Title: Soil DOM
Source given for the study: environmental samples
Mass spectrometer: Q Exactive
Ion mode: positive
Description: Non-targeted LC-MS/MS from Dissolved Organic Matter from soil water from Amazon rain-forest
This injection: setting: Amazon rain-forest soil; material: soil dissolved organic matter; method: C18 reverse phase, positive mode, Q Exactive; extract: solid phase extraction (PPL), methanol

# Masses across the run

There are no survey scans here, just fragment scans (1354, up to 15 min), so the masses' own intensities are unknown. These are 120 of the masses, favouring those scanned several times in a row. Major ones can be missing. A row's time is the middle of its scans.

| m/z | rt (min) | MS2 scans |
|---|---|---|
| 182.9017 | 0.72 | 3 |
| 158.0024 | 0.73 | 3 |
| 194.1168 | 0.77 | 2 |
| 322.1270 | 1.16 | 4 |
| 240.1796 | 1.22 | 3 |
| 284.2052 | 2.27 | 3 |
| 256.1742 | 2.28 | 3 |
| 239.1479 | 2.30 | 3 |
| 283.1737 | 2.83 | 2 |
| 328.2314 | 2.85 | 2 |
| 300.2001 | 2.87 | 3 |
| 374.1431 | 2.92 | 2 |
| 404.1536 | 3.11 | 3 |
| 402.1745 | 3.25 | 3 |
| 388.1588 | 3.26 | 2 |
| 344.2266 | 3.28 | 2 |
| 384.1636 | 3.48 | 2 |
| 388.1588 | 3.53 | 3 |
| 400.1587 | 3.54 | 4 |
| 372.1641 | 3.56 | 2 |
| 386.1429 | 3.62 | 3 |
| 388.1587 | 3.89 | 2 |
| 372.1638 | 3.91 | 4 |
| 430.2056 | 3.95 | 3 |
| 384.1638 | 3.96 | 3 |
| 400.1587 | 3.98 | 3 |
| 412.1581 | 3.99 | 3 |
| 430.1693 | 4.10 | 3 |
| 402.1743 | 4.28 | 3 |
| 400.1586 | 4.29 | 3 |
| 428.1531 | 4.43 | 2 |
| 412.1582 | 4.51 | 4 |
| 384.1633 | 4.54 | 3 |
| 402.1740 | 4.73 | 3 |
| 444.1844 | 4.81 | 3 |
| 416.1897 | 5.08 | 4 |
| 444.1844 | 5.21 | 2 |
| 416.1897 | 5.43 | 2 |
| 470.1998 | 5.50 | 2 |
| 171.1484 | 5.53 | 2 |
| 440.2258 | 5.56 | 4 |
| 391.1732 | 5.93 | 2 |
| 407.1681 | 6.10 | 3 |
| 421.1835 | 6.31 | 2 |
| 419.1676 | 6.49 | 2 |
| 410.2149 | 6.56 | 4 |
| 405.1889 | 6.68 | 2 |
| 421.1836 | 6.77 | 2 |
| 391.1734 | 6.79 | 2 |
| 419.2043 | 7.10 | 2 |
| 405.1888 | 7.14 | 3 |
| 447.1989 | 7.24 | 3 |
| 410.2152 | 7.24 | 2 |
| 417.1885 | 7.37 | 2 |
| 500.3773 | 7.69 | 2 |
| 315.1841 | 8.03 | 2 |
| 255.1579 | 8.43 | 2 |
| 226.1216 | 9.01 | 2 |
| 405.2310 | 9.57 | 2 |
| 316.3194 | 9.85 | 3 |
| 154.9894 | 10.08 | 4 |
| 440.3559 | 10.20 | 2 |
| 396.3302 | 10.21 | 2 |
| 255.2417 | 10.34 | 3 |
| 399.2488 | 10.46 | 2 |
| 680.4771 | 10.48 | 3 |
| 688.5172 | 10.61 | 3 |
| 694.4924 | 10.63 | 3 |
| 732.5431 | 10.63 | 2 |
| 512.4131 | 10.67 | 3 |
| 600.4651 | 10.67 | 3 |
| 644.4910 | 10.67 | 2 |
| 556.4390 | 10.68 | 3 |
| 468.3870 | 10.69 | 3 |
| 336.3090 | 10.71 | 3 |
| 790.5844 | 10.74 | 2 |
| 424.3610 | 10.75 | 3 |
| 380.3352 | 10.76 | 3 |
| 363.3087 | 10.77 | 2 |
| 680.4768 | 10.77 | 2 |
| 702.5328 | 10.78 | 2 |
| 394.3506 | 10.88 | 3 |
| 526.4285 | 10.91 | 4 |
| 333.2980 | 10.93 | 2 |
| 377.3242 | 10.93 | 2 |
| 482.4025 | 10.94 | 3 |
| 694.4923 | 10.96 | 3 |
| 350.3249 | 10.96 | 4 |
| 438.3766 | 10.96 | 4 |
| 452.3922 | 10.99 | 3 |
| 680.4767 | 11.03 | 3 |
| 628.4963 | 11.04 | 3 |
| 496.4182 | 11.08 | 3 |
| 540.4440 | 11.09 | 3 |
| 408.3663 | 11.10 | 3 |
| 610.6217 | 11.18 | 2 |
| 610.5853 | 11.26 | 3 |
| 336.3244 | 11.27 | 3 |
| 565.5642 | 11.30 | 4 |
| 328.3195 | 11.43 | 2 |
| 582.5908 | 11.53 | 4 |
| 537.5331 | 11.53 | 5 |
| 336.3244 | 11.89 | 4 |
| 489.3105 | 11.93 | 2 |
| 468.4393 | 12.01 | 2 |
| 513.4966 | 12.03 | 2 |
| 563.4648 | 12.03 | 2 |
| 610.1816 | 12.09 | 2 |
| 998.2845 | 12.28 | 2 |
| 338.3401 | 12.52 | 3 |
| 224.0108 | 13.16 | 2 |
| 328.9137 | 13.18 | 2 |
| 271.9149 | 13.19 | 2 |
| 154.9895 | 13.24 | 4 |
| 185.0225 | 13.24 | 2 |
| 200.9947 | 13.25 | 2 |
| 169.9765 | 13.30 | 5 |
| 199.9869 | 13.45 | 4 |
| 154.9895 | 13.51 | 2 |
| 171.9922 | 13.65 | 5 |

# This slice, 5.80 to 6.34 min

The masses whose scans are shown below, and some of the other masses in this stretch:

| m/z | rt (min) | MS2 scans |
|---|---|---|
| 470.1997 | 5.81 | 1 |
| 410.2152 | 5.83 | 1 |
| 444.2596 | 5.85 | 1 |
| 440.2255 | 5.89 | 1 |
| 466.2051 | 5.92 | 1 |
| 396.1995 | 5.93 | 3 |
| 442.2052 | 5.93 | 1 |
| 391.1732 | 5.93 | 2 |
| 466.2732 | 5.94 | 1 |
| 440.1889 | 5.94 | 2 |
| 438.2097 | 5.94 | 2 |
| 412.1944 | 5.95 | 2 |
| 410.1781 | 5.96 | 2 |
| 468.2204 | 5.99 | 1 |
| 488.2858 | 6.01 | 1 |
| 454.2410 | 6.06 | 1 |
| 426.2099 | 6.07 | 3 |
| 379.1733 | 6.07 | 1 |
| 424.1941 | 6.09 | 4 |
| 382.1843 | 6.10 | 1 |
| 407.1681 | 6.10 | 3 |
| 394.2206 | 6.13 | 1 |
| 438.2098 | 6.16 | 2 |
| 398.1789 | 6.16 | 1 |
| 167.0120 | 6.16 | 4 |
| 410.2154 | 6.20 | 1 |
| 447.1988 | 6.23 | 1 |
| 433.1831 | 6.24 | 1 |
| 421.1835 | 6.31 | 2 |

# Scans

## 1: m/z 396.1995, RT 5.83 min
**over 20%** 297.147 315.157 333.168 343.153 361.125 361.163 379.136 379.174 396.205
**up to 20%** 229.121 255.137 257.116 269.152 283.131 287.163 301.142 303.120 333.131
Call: Ion C20H30NO7+, likely [M+NH4]+ of C20H26O7; structure open.
Annotated peaks: m/z 229.121 C15H17O2+ (C5H13NO5 lost); m/z 255.137 C17H19O2+; m/z 269.152 C18H21O2+; m/z 283.131 C18H19O3+; m/z 287.163 C18H23O3+ (C2H7NO4 lost); m/z 297.147 C19H21O3+; m/z 301.142 C18H21O4+; m/z 315.157 C19H23O4+; m/z 333.131 C18H21O6+; m/z 333.168 C19H25O5+ (CH5NO2 lost); m/z 343.153 C20H23O5+ (2 H2O + NH3 lost); m/z 361.163 C20H25O6+ (H2O + NH3 lost); m/z 379.174 C20H27O7+ (NH3 lost)

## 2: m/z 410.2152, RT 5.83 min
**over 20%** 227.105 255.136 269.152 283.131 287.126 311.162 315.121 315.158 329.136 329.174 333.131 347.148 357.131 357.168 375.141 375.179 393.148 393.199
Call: Ion C21H32NO7+, likely [M+NH4]+ of C21H28O7; structure open.
Annotated peaks: m/z 269.152 C18H21O2+; m/z 283.131 C18H19O3+; m/z 311.162 C20H23O3+; m/z 315.121 C18H19O5+; m/z 315.158 C19H23O4+; m/z 329.136 C19H21O5+; m/z 329.174 C20H25O4+; m/z 333.131 C18H21O6+; m/z 347.148 C19H23O6+; m/z 357.168 C21H25O5+ (2 H2O + NH3 lost); m/z 375.179 C21H27O6+ (H2O + NH3 lost)

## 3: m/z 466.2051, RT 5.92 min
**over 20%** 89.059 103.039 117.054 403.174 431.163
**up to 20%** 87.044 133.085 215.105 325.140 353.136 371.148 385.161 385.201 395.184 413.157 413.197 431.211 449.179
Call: Ion C23H32NO9+, likely [M+NH4]+ of C23H28O9; structure open.
Annotated peaks: m/z 87.044 C4H7O2+; m/z 89.059 C4H9O2+; m/z 103.039 C4H7O3+; m/z 117.054 C5H9O3+; m/z 133.085 C6H13O3+; m/z 215.105 C14H15O2+; m/z 353.136 C21H21O5+; m/z 371.148 C21H23O6+; m/z 403.174 C22H27O7+ (CH5NO2 lost); m/z 413.157 C23H25O7+ (2 H2O + NH3 lost); m/z 449.179 C23H29O9+ (NH3 lost)

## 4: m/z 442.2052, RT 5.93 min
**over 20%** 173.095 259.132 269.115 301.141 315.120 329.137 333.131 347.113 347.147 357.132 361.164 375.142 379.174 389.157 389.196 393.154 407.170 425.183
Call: Ion C21H32NO9+, likely [M+NH4]+ of C21H28O9; structure open.
Annotated peaks: m/z 173.095 C12H13O+; m/z 259.132 C16H19O3+ (C5H13NO6 lost); m/z 329.137 C19H21O5+; m/z 347.147 C19H23O6+; m/z 357.132 C20H21O6+; m/z 361.164 C20H25O6+; m/z 375.142 C20H23O7+; m/z 379.174 C20H27O7+ (CH5NO2 lost); m/z 389.157 C21H25O7+ (2 H2O + NH3 lost); m/z 393.154 C20H25O8+

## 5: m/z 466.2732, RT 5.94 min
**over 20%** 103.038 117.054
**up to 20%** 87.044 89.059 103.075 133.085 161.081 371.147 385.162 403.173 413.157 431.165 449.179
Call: Fragments with one fitting formula: 133.085 C6H13O3+, 117.054 C5H9O3+, 103.075 C5H11O2+, 103.038 C4H7O3+, 89.059 C4H9O2+, 87.044 C4H7O2+.

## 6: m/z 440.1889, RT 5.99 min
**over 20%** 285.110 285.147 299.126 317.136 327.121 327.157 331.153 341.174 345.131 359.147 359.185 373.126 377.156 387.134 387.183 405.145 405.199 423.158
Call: Ion C21H30NO9+, likely [M+NH4]+ of C21H26O9; structure open.
Annotated peaks: m/z 285.147 C18H21O3+ (C3H9NO6 lost); m/z 299.126 C18H19O4+; m/z 317.136 C18H21O5+ (C3H9NO4 lost); m/z 327.121 C19H19O5+; m/z 327.157 C20H23O4+; m/z 331.153 C19H23O5+ (C2H7NO4 lost); m/z 345.131 C19H21O6+; m/z 359.147 C20H23O6+; m/z 373.126 C20H21O7+

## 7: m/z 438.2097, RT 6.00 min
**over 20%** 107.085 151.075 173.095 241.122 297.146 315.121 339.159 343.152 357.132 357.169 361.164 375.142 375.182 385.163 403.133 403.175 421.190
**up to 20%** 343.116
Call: Ion C22H32NO8+, likely [M+NH4]+ of C22H28O8; structure open.
Annotated peaks: m/z 107.085 C8H11+; m/z 151.075 C9H11O2+; m/z 173.095 C12H13O+; m/z 241.122 C16H17O2+ (C6H15NO6 lost); m/z 343.116 C19H19O6+; m/z 343.152 C20H23O5+; m/z 357.132 C20H21O6+; m/z 357.169 C21H25O5+; m/z 361.164 C20H25O6+ (C2H7NO2 lost); m/z 375.142 C20H23O7+; m/z 385.163 C22H25O6+ (2 H2O + NH3 lost)

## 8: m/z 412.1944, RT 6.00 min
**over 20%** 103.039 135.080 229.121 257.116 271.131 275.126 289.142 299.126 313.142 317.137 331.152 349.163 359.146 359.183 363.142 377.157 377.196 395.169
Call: Ion C20H30NO8+, likely [M+NH4]+ of C20H26O8; structure open. This scan alone may not settle the call.
Annotated peaks: m/z 103.039 C4H7O3+; m/z 135.080 C9H11O+; m/z 229.121 C15H17O2+ (C5H13NO6 lost); m/z 271.131 C17H19O3+; m/z 289.142 C17H21O4+ (C3H9NO4 lost); m/z 299.126 C18H19O4+; m/z 313.142 C19H21O4+; m/z 317.137 C18H21O5+; m/z 331.152 C19H23O5+; m/z 349.163 C19H25O6+ (CH5NO2 lost); m/z 359.146 C20H23O6+ (2 H2O + NH3 lost); m/z 363.142 C19H23O7+; m/z 377.157 C20H25O7+ (H2O + NH3 lost); m/z 395.169 C20H27O8+ (NH3 lost)

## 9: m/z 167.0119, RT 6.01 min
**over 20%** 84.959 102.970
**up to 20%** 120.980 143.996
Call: Likely inorganic or metal-containing ion.

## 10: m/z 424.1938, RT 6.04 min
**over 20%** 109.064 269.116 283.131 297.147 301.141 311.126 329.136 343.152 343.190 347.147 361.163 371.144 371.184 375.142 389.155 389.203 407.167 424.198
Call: Ion C21H30NO8+, likely [M+NH4]+ of C21H26O8; structure open.
Annotated peaks: m/z 109.064 C7H9O+; m/z 297.147 C19H21O3+; m/z 301.141 C18H21O4+ (C3H9NO4 lost); m/z 311.126 C19H19O4+; m/z 329.136 C19H21O5+; m/z 343.152 C20H23O5+; m/z 347.147 C19H23O6+ (C2H7NO2 lost); m/z 361.163 C20H25O6+ (CH5NO2 lost); m/z 375.142 C20H23O7+; m/z 407.167 C21H27O8+ (NH3 lost); m/z 424.198 precursor

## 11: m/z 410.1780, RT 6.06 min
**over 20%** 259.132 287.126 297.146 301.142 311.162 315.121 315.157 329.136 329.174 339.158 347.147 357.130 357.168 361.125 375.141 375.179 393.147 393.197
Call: Ion C20H28NO8+, likely [M+NH4]+ of C20H24O8; structure open.
Annotated peaks: m/z 259.132 C16H19O3+ (C4H9NO5 lost); m/z 287.126 C17H19O4+ (C3H9NO4 lost); m/z 297.146 C19H21O3+; m/z 301.142 C18H21O4+ (C2H7NO4 lost); m/z 315.121 C18H19O5+; m/z 315.157 C19H23O4+ (CH5NO4 lost); m/z 329.136 C19H21O5+; m/z 347.147 C19H23O6+ (CH5NO2 lost); m/z 375.141 C20H23O7+ (H2O + NH3 lost)

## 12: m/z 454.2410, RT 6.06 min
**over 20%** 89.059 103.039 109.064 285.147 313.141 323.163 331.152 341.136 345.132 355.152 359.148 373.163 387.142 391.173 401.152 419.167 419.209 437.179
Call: Ion C23H36NO8+, likely [M+NH4]+ of C23H32O8; structure open.

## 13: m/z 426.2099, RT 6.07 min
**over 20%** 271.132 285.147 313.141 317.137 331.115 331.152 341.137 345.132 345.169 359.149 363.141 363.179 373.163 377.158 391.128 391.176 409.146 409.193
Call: Ion C21H32NO8+, likely [M+NH4]+ of C21H28O8; structure open.
Annotated peaks: m/z 285.147 C18H21O3+; m/z 313.141 C19H21O4+; m/z 317.137 C18H21O5+; m/z 331.115 C18H19O6+; m/z 331.152 C19H23O5+; m/z 341.137 C20H21O5+; m/z 345.132 C19H21O6+; m/z 345.169 C20H25O5+; m/z 363.179 C20H27O6+ (CH5NO2 lost); m/z 373.163 C21H25O6+ (2 H2O + NH3 lost); m/z 377.158 C20H25O7+

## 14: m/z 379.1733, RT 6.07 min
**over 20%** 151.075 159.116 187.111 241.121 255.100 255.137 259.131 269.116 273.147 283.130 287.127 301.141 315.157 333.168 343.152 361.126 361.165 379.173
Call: Ion C20H27O7+, likely [M+H]+ of C20H26O7; structure open.
Annotated peaks: m/z 151.075 C9H11O2+; m/z 159.116 C12H15+; m/z 187.111 C13H15O+ (C7H12O6 lost); m/z 241.121 C16H17O2+ (C4H10O5 lost); m/z 255.137 C17H19O2+ (C3H8O5 lost); m/z 259.131 C16H19O3+ (C4H8O4 lost); m/z 269.116 C17H17O3+; m/z 273.147 C17H21O3+ (C3H6O4 lost); m/z 287.127 C17H19O4+ (C3H8O3 lost); m/z 301.141 C18H21O4+ (C2H6O3 lost); m/z 315.157 C19H23O4+ (CH2O2 + H2O lost); m/z 333.168 C19H25O5+ (CH2O2 lost); m/z 343.152 C20H23O5+ (2 H2O lost); m/z 379.173 precursor

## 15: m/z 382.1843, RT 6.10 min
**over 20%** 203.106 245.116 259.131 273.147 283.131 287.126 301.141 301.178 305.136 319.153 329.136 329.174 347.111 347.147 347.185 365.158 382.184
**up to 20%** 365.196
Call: Ion C19H28NO7+, likely [M+NH4]+ of C19H24O7; structure open.
Annotated peaks: m/z 203.106 C13H15O2+ (C6H13NO5 lost); m/z 245.116 C15H17O3+ (C4H11NO4 lost); m/z 259.131 C16H19O3+ (C3H9NO4 lost); m/z 273.147 C17H21O3+ (C2H7NO4 lost); m/z 283.131 C18H19O3+; m/z 287.126 C17H19O4+; m/z 301.141 C18H21O4+; m/z 305.136 C17H21O5+ (C2H7NO2 lost); m/z 319.153 C18H23O5+ (CH5NO2 lost); m/z 329.136 C19H21O5+ (2 H2O + NH3 lost); m/z 347.147 C19H23O6+ (H2O + NH3 lost); m/z 365.158 C19H25O7+ (NH3 lost); m/z 382.184 precursor

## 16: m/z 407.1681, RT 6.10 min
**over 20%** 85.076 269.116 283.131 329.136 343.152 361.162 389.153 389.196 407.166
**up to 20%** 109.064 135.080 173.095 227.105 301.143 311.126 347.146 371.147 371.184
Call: Ion C21H27O8+, likely [M+H]+ of C21H26O8; structure open.
Annotated peaks: m/z 109.064 C7H9O+; m/z 135.080 C9H11O+; m/z 173.095 C12H13O+; m/z 227.105 C15H15O2+ (C6H12O6 lost); m/z 269.116 C17H17O3+ (C4H10O5 lost); m/z 283.131 C18H19O3+ (C3H8O5 lost); m/z 301.143 C18H21O4+ (C3H6O4 lost); m/z 311.126 C19H19O4+; m/z 329.136 C19H21O5+ (C2H6O3 lost); m/z 343.152 C20H23O5+ (CH2O2 + H2O lost); m/z 347.146 C19H23O6+ (C2H4O2 lost); m/z 361.162 C20H25O6+ (CH2O2 lost); m/z 371.147 C21H23O6+ (2 H2O lost); m/z 407.166 precursor
Chance of each structure for C21H26O8 [M+H]+: 0.19 Ailantinol A, COC(=O)C(C)C1CC(=O)OC2CC3C(C)=CC(=O)C(O)C3(C)C3C(=O)OCC213; 0.07 C=C1C(O)C2(O)OCC34C(CC5C(C)=CC(=O)C(O)C5(C)C23)OC(=O)C(OC)C14; 0.74 not listed

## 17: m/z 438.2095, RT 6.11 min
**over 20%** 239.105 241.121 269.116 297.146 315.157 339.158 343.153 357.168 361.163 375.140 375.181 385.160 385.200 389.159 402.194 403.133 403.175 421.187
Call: Ion C22H32NO8+, likely [M+NH4]+ of C22H28O8; structure open.
Annotated peaks: m/z 239.105 C16H15O2+; m/z 241.121 C16H17O2+ (C6H15NO6 lost); m/z 297.146 C19H21O3+; m/z 315.157 C19H23O4+ (C3H9NO4 lost); m/z 339.158 C21H23O4+; m/z 343.153 C20H23O5+; m/z 357.168 C21H25O5+; m/z 361.163 C20H25O6+ (C2H7NO2 lost); m/z 389.159 C21H25O7+

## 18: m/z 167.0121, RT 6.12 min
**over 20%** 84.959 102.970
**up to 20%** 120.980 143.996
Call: Likely inorganic or metal-containing ion.

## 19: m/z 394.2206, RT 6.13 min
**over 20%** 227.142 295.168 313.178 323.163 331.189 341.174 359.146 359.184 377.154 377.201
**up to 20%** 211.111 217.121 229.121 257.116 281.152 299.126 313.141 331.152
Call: Ion C21H32NO6+, likely [M+NH4]+ of C21H28O6; structure open.
Annotated peaks: m/z 211.111 C15H15O+; m/z 217.121 C14H17O2+ (C7H15NO4 lost); m/z 227.142 C16H19O+ (C5H13NO5 lost); m/z 229.121 C15H17O2+ (C6H15NO4 lost); m/z 281.152 C19H21O2+; m/z 295.168 C20H23O2+; m/z 299.126 C18H19O4+; m/z 313.141 C19H21O4+; m/z 313.178 C20H25O3+; m/z 323.163 C21H23O3+; m/z 331.152 C19H23O5+; m/z 331.189 C20H27O4+ (CH5NO2 lost); m/z 341.174 C21H25O4+ (2 H2O + NH3 lost); m/z 359.184 C21H27O5+ (H2O + NH3 lost)
Chance of each structure for C21H28O6 [M+NH4]+: 0.07 CC1OC(=O)C2=C1C1CC3OC34C(O)C(C(C)C)C(O)C3OC34C1(C)CC2; 0.03 CC1CC2=C(CC3C(C)(CCC4(O)C(C)(C)C5OC5C(=O)C34C)O2)C(=O)O1; 0.90 not listed

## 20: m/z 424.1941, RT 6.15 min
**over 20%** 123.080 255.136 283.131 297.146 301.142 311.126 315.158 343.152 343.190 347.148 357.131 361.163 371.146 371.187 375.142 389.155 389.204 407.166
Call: Ion formula probably C21H30NO8+. Another ion of the same compound would help confirm this.
Annotated peaks: m/z 123.080 C8H11O+; m/z 255.136 C17H19O2+ (C4H11NO6 lost); m/z 283.131 C18H19O3+; m/z 297.146 C19H21O3+; m/z 301.142 C18H21O4+ (C3H9NO4 lost); m/z 311.126 C19H19O4+; m/z 315.158 C19H23O4+ (C2H7NO4 lost); m/z 343.152 C20H23O5+; m/z 347.148 C19H23O6+ (C2H7NO2 lost); m/z 357.131 C20H21O6+; m/z 361.163 C20H25O6+ (CH5NO2 lost); m/z 375.142 C20H23O7+

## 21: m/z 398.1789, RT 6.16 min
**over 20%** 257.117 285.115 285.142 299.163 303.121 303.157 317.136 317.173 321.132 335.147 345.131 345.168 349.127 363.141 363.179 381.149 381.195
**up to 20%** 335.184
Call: Ion C19H28NO8+, likely [M+NH4]+ of C19H24O8; structure open.
Annotated peaks: m/z 257.117 C16H17O3+; m/z 303.121 C17H19O5+; m/z 303.157 C18H23O4+ (CH5NO4 lost); m/z 317.136 C18H21O5+; m/z 321.132 C17H21O6+ (C2H7NO2 lost); m/z 335.147 C18H23O6+ (CH5NO2 lost); m/z 345.131 C19H21O6+ (2 H2O + NH3 lost); m/z 349.127 C18H21O7+; m/z 363.141 C19H23O7+ (H2O + NH3 lost)

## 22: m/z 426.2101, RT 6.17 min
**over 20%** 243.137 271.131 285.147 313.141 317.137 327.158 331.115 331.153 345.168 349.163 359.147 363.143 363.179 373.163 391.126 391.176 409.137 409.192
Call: Ion C21H32NO8+, likely [M+NH4]+ of C21H28O8; structure open.
Annotated peaks: m/z 243.137 C16H19O2+ (C5H13NO6 lost); m/z 285.147 C18H21O3+; m/z 313.141 C19H21O4+; m/z 317.137 C18H21O5+; m/z 327.158 C20H23O4+; m/z 331.153 C19H23O5+; m/z 345.168 C20H25O5+; m/z 349.163 C19H25O6+ (C2H7NO2 lost); m/z 359.147 C20H23O6+; m/z 363.143 C19H23O7+; m/z 363.179 C20H27O6+ (CH5NO2 lost); m/z 373.163 C21H25O6+ (2 H2O + NH3 lost)

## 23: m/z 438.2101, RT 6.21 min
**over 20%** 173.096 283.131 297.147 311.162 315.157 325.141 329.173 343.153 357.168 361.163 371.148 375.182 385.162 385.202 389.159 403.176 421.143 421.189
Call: Ion C22H32NO8+, likely [M+NH4]+ of C22H28O8; structure open.
Annotated peaks: m/z 173.096 C12H13O+; m/z 297.147 C19H21O3+; m/z 311.162 C20H23O3+; m/z 315.157 C19H23O4+ (C3H9NO4 lost); m/z 325.141 C20H21O4+; m/z 329.173 C20H25O4+ (C2H7NO4 lost); m/z 343.153 C20H23O5+; m/z 357.168 C21H25O5+; m/z 361.163 C20H25O6+ (C2H7NO2 lost); m/z 371.148 C21H23O6+; m/z 385.162 C22H25O6+ (2 H2O + NH3 lost); m/z 389.159 C21H25O7+

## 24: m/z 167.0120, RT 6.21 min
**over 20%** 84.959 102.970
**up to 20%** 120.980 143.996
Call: Likely inorganic or metal-containing ion.

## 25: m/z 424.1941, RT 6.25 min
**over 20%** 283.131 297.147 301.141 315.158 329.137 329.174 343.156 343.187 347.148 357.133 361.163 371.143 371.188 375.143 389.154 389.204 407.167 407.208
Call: Ion C21H30NO8+, likely [M+NH4]+ of C21H26O8; structure open.
Annotated peaks: m/z 283.131 C18H19O3+; m/z 297.147 C19H21O3+; m/z 301.141 C18H21O4+ (C3H9NO4 lost); m/z 315.158 C19H23O4+ (C2H7NO4 lost); m/z 329.137 C19H21O5+; m/z 329.174 C20H25O4+ (CH5NO4 lost); m/z 347.148 C19H23O6+ (C2H7NO2 lost); m/z 357.133 C20H21O6+; m/z 361.163 C20H25O6+ (CH5NO2 lost); m/z 375.143 C20H23O7+

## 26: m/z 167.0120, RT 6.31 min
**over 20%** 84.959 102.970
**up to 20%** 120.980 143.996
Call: Likely inorganic or metal-containing ion.

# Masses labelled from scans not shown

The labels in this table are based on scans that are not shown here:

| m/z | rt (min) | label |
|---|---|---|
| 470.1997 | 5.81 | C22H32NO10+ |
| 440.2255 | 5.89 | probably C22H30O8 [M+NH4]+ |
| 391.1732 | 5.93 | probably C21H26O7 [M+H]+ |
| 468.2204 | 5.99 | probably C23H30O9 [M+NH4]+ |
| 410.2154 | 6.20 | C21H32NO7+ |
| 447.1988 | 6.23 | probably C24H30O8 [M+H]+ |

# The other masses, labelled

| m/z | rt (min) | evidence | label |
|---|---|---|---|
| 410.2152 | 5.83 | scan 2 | probably C21H28O7 [M+NH4]+ |
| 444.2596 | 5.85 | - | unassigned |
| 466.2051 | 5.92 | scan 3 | probably C23H28O9 [M+NH4]+ |
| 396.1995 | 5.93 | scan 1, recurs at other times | probably C20H26O7 [M+NH4]+ (perhaps background, or a peak's tail) |
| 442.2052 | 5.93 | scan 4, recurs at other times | probably C21H28O9 [M+NH4]+ (perhaps background, or a peak's tail) |
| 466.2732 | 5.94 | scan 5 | unassigned |
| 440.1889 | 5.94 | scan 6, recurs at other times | probably C21H26O9 [M+NH4]+ (perhaps background, or a peak's tail) |
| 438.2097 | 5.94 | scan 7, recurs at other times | probably C22H28O8 [M+NH4]+ (perhaps background, or a peak's tail) |
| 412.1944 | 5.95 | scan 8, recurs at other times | probably C20H26O8 [M+NH4]+ (perhaps background, or a peak's tail) |
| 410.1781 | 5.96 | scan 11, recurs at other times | probably C20H24O8 [M+NH4]+ (perhaps background, or a peak's tail) |
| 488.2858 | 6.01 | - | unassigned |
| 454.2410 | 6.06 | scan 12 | probably C23H32O8 [M+NH4]+ |
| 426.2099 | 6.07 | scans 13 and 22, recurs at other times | probably C21H28O8 [M+NH4]+ (perhaps background, or a peak's tail) |
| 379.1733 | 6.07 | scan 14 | probably C20H26O7 [M+H]+ |
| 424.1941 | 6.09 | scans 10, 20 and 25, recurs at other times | probably C21H26O8 [M+NH4]+ (perhaps background, or a peak's tail) |
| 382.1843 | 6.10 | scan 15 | probably C19H24O7 [M+NH4]+ |
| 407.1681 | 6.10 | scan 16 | probably C21H26O8 [M+H]+ |
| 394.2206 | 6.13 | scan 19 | probably C21H28O6 [M+NH4]+ |
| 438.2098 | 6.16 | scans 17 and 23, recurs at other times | probably C22H28O8 [M+NH4]+ (perhaps background, or a peak's tail) |
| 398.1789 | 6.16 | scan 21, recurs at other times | probably C19H24O8 [M+NH4]+ (perhaps background, or a peak's tail) |
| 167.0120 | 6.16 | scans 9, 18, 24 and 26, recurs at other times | probably an inorganic or metal-containing ion (perhaps background, or a peak's tail) |
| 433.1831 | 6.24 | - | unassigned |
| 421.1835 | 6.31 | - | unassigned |